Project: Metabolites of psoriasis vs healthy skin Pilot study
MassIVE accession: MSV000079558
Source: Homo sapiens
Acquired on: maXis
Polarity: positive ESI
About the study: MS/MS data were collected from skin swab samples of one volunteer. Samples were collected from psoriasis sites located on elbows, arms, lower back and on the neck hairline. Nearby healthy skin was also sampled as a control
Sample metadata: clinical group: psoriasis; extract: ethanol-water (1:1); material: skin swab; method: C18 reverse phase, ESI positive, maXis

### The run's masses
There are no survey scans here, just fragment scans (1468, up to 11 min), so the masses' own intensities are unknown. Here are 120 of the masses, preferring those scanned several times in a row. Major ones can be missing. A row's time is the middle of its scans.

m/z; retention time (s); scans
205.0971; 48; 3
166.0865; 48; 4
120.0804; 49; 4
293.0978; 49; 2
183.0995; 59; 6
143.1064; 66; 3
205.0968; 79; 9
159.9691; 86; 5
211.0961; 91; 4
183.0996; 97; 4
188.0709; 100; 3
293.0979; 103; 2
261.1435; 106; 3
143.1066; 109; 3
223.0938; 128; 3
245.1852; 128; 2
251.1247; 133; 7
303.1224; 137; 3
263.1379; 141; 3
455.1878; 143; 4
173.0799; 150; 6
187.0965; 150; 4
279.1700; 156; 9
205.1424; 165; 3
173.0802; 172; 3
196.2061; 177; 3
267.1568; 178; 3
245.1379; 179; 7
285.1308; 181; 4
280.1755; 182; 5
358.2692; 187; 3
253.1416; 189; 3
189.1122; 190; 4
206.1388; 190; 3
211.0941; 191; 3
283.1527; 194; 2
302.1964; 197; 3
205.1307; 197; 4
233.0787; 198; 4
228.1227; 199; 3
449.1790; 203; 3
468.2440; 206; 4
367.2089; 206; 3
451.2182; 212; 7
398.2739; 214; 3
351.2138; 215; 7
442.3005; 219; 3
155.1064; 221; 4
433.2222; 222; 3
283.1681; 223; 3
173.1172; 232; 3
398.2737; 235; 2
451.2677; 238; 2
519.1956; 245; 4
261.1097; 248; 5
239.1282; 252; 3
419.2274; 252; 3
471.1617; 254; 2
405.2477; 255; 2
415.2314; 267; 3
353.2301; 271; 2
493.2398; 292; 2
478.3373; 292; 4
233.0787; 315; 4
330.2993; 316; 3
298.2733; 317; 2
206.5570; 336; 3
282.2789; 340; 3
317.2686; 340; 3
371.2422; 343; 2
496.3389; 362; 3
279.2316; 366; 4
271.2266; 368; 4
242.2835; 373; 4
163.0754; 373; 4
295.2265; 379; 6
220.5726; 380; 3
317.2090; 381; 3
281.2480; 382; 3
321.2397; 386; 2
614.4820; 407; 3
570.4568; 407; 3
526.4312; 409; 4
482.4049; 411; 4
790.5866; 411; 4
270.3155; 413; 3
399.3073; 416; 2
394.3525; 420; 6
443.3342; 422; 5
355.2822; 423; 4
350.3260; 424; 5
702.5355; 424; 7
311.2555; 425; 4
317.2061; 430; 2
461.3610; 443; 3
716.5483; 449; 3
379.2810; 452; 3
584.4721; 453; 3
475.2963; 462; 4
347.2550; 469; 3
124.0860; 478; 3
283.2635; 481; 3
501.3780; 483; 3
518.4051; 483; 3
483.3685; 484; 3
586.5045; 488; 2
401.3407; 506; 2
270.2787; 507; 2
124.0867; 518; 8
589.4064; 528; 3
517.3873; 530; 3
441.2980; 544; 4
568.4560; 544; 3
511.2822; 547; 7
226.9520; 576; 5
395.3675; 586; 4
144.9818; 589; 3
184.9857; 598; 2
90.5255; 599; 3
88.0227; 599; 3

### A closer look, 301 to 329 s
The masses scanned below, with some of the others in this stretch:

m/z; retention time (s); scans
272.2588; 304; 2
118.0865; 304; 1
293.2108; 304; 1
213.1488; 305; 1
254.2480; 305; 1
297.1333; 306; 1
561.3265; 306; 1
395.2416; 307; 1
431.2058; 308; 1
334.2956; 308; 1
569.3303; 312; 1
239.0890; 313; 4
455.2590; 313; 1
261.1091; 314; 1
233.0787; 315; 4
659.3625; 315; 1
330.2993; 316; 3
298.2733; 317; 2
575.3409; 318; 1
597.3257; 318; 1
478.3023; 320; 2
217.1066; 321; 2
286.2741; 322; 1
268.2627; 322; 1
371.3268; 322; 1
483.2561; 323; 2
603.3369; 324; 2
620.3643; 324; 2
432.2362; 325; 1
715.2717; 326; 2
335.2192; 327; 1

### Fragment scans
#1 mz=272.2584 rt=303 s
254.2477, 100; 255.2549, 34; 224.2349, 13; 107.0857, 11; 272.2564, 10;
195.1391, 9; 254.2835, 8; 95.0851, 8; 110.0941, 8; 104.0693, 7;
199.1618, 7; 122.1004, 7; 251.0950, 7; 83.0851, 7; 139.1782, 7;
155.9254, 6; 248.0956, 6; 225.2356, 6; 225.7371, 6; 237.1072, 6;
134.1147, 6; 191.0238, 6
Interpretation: Likely formula C16H33NO2 ([M+H]+, ion C16H34NO2+). Estimated probability 0.72.
Peaks:
- 83.0851 = C6H11+
- 95.0851 = C7H11+
- 107.0857 = C8H11+
- 254.2477 = C16H32NO+ (loss of H2O)
- 272.2564 = C16H34NO2+ (precursor)

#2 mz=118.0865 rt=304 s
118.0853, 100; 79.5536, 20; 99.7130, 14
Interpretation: Best ion formula, uncertain: C5H12NO2+. This ion alone may not settle the call.

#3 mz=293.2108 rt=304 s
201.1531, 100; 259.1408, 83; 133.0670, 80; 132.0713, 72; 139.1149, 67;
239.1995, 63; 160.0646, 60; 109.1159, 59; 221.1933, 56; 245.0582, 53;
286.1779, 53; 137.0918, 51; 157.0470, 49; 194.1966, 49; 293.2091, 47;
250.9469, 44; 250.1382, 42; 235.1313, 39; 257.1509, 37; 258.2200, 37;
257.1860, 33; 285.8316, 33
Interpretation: Best ion formula, uncertain: C18H29O3+. This scan alone may not settle the call. Some main peaks are unassigned, so the spectrum may be mixed.

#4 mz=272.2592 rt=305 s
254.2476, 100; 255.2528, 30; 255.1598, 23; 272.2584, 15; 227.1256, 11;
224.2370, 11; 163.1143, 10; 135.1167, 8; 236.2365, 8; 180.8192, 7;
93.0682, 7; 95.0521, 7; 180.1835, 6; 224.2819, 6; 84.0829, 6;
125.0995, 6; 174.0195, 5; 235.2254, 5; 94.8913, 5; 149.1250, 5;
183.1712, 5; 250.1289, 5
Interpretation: Ion formula C16H34NO2+; adduct and structure open. Estimated probability 0.98.
Peaks:
- 135.1167 = C10H15+
- 224.2370 = C15H30N+ (loss of CH4O2)
- 236.2365 = C16H30N+ (loss of 2 H2O)
- 254.2476 = C16H32NO+ (loss of H2O)
- 272.2584 = C16H34NO2+ (precursor)

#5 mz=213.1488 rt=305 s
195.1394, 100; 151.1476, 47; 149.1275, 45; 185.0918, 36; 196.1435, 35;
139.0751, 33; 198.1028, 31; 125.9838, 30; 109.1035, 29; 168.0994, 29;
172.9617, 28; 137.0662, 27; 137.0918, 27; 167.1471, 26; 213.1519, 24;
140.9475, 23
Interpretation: Ion formula C12H21O3+; adduct and structure open. Some main peaks are unassigned, so the spectrum may be mixed.

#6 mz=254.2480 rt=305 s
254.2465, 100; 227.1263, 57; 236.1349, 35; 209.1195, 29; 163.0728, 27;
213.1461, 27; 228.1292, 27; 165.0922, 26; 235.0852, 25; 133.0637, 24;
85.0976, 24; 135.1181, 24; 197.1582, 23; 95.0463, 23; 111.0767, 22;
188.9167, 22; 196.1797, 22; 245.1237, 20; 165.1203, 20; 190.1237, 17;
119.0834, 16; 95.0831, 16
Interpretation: Ion formula C16H32NO+; adduct and structure open. This ion alone may not settle the call. Some main peaks are unassigned, so the spectrum may be mixed.

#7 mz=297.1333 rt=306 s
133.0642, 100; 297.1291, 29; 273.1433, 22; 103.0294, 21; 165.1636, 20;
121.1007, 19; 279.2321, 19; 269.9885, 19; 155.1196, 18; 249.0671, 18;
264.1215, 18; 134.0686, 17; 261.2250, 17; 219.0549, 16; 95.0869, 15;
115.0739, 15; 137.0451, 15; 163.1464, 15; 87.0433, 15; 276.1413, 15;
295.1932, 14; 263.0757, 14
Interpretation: Best ion formula, uncertain: C15H21O6+. This scan alone may not settle the call. Some main peaks are unassigned, so the spectrum may be mixed.

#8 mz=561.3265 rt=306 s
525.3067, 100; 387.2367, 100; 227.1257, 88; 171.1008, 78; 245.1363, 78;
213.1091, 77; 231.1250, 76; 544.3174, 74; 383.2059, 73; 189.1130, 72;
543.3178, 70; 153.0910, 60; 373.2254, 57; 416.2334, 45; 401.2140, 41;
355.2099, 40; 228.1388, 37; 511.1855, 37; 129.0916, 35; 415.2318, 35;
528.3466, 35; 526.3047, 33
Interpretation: Ion formula C28H49O11+; adduct and structure open. This scan alone may not settle the call.

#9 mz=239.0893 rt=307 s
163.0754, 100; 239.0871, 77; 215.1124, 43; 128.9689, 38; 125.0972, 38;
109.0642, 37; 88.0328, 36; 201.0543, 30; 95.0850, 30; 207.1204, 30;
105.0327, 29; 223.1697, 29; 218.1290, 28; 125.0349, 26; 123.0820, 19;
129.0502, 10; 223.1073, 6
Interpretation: Small ions: 95.0850 C7H11+. Formula: undetermined. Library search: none.

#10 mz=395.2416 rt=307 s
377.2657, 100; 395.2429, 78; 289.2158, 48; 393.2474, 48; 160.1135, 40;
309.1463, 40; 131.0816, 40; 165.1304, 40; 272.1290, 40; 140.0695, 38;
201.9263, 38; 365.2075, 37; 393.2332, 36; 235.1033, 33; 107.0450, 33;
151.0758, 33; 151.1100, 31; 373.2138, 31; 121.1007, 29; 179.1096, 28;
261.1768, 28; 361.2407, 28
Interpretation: Small ions: 151.0758 C9H11O2+, 131.0816 C5H11N2O2+, 121.1007 C9H13+. Formula: undetermined. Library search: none.

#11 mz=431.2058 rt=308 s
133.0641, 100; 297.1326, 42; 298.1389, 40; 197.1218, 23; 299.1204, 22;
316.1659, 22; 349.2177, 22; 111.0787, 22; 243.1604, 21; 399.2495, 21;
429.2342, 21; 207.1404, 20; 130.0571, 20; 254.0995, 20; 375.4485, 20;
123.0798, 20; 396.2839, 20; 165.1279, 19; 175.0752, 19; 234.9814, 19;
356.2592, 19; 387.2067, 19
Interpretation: Best ion formula, uncertain: C24H31O7+. This scan alone may not settle the call. Some main peaks are unassigned, so the spectrum may be mixed.

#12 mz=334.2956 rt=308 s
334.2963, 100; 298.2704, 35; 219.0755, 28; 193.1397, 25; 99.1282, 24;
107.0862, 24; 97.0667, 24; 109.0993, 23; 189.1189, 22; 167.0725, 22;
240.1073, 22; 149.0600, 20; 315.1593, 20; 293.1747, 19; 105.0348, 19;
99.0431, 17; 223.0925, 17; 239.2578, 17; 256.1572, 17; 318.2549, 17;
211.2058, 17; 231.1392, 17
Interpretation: Best ion formula, uncertain: C18H40NO4+. This scan alone may not settle the call. Some main peaks are unassigned, so the spectrum may be mixed.

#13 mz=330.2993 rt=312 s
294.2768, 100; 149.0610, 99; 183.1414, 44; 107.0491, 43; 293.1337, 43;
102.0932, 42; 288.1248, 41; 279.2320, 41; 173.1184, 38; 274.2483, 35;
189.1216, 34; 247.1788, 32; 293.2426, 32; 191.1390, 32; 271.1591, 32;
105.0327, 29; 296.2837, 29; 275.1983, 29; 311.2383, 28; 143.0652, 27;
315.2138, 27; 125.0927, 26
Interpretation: Best ion formula, uncertain: C19H40NO3+. This scan alone may not settle the call. Some main peaks are unassigned, so the spectrum may be mixed.

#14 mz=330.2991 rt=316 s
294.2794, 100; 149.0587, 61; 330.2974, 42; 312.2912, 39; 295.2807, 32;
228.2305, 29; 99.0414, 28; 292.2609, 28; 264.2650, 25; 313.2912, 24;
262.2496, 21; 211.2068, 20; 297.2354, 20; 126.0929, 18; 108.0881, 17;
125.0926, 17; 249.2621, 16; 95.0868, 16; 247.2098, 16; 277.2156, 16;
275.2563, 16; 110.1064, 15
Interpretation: Ion formula C19H40NO3+; adduct and structure open. This scan alone may not settle the call.

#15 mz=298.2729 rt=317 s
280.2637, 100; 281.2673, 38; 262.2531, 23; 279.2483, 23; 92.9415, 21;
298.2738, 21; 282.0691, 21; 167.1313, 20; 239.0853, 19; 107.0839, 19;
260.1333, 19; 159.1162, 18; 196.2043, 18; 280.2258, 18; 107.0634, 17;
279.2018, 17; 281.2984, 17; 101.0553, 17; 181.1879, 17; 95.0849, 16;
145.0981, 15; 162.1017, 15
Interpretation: Ion formula C18H36NO2+; adduct and structure open. This scan alone may not settle the call. Some main peaks are unassigned, so the spectrum may be mixed.

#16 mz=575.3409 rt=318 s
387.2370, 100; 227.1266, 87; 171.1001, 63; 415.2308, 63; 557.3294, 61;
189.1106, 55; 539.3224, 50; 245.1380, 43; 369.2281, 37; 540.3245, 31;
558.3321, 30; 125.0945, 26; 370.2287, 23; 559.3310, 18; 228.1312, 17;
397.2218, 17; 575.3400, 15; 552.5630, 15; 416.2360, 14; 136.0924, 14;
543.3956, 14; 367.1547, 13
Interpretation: Likely formula C29H50O11 ([M+H]+, ion C29H51O11+).

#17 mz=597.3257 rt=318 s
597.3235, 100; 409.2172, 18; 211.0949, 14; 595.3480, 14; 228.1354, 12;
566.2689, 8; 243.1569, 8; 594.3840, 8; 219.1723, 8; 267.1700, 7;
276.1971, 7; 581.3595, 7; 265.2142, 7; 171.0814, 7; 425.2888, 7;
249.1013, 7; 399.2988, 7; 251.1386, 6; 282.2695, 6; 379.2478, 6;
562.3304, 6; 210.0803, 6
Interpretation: Ion formula C29H50NaO11+; adduct and structure open. This ion alone may not settle the call.

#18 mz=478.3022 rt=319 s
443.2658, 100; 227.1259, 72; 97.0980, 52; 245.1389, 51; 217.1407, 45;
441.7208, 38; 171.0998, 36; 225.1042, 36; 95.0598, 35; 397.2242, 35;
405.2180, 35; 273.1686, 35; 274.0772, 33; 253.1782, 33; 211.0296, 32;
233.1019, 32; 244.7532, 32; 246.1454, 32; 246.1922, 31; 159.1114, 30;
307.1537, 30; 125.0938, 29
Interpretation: Precursor loses H2O + NH3 to 443.2658. Small ions: 95.0598 C5H7N2+. Formula: undetermined. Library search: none.

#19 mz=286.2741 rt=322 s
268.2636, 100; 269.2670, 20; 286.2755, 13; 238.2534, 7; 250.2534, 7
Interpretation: A weak lead: SPB 17:1;O2, C17H35NO2, [M+H]+. This scan alone may not settle the call. Estimated probability 0.53.
Peaks:
- 238.2534 = C16H32N+ (loss of CH4O2)
- 250.2534 = C17H32N+ (loss of 2 H2O)
- 268.2636 = C17H34NO+ (loss of H2O)
- 286.2755 = C17H36NO2+ (precursor)

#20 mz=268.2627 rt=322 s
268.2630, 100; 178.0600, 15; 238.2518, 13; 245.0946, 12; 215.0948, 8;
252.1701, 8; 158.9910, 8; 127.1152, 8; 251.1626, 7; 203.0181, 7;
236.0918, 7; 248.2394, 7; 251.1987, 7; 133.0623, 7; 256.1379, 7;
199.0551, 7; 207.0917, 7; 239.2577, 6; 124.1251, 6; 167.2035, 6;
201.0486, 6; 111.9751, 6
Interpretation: Precursor loses CH2O to 238.2518. Formula: undetermined. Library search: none.

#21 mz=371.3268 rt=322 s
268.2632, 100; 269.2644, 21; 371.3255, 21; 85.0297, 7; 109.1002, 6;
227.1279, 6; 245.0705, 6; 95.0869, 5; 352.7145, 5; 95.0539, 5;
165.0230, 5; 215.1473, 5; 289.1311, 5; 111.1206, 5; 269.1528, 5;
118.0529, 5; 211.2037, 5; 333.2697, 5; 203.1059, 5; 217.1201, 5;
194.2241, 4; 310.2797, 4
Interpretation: Ion formula C21H43N2O3+; adduct and structure open. Estimated probability 0.99.
Peaks:
- 109.1002 = C8H13+
- 268.2632 = C17H34NO+
- 371.3255 = C21H43N2O3+ (precursor)

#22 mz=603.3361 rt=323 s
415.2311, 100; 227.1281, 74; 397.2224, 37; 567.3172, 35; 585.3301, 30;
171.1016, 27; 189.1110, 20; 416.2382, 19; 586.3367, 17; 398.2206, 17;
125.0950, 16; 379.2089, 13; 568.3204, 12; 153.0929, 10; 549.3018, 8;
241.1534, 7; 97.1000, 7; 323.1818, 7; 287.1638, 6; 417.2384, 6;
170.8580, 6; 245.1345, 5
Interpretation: Best ion formula, uncertain: C30H51O12+. This ion alone may not settle the call. Estimated probability 0.78.
Peaks:
- 171.1016 = C9H15O3+
- 227.1281 = C12H19O4+
- 287.1638 = C18H23O3+
- 397.2224 = C21H33O7+
- 415.2311 = C21H35O8+
- 567.3172 = C30H47O10+ (loss of 2 H2O)
- 586.3367 = C30H50O11+•

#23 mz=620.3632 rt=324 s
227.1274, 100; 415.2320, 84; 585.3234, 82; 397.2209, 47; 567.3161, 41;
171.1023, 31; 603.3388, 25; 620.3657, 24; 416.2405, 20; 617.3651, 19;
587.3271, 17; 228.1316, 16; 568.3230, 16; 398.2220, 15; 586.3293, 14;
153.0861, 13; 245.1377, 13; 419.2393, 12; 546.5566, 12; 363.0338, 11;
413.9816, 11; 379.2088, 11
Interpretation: Best ion formula, uncertain: C30H54NO12+.
Peaks:
- 171.1023 = C9H15O3+
- 227.1274 = C12H19O4+
- 245.1377 = C12H21O5+
- 397.2209 = C21H33O7+
- 415.2320 = C21H35O8+
- 416.2405 = C21H36O8+•
- 567.3161 = C30H47O10+ (loss of 2 H2O + NH3)
- 568.3230 = C30H48O10+•
- 603.3388 = C30H51O12+ (loss of NH3)
- 620.3657 = C30H54NO12+ (precursor)

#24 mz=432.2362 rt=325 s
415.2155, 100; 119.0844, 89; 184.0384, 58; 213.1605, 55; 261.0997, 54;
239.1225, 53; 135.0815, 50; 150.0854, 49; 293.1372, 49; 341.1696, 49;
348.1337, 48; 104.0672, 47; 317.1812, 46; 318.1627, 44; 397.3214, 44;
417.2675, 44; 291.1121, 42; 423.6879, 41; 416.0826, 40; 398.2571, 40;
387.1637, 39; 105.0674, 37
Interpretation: Ion formula C24H34NO6+; adduct and structure open. This scan alone may not settle the call.

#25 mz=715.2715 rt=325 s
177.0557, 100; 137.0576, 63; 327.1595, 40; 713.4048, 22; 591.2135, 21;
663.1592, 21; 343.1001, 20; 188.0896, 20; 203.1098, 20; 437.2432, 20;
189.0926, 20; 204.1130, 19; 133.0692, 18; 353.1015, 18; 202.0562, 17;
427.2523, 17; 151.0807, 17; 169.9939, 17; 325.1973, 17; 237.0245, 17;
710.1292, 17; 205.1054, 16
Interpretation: Best ion formula, uncertain: C38H44NaO12+. This scan alone may not settle the call.

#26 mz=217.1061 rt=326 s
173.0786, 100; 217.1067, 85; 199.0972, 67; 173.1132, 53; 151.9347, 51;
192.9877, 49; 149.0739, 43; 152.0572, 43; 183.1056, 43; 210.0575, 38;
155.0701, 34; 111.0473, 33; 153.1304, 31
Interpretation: Best ion formula, uncertain: C9H14N4NaO+. The call may need more than this one scan.

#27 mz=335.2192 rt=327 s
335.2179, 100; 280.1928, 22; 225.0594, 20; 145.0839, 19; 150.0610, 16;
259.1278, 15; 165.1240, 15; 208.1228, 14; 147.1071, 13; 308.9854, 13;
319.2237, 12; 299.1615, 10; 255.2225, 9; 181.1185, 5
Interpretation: Best ion formula, uncertain: C18H32NaO4+. This ion alone may not settle the call.

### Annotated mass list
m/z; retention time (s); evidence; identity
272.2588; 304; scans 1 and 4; probably C16H33NO2 [M+H]+
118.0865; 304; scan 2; tentatively C5H12NO2+
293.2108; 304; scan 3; tentatively C18H29O3+ (the spectrum may be mixed)
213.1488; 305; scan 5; probably C12H21O3+ (the spectrum may be mixed)
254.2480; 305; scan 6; probably C16H32NO+ (the spectrum may be mixed)
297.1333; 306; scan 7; tentatively C15H21O6+ (the spectrum may be mixed)
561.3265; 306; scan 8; probably C28H49O11+
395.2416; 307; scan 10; unassigned
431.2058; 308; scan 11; tentatively C24H31O7+ (the spectrum may be mixed)
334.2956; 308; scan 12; tentatively C18H40NO4+ (the spectrum may be mixed)
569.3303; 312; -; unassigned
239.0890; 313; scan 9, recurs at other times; unassigned (perhaps background, or a peak's tail)
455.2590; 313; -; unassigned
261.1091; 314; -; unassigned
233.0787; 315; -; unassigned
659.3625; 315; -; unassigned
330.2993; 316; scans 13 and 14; tentatively C19H40NO3+ (the spectrum may be mixed)
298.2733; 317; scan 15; probably C18H36NO2+ (the spectrum may be mixed)
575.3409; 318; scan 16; probably C29H50O11 [M+H]+
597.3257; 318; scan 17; probably C29H50NaO11+
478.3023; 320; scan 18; unassigned
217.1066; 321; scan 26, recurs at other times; tentatively C9H14N4NaO+ (perhaps background, or a peak's tail)
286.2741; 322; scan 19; tentatively SPB 17:1;O2, C17H35NO2 [M+H]+
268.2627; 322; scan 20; unassigned
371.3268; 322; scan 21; C21H43N2O3+
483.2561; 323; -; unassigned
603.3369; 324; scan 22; tentatively C30H51O12+
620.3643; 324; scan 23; tentatively C30H54NO12+
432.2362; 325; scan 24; probably C24H34NO6+
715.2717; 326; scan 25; tentatively C38H44NaO12+
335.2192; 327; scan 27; tentatively C18H32NaO4+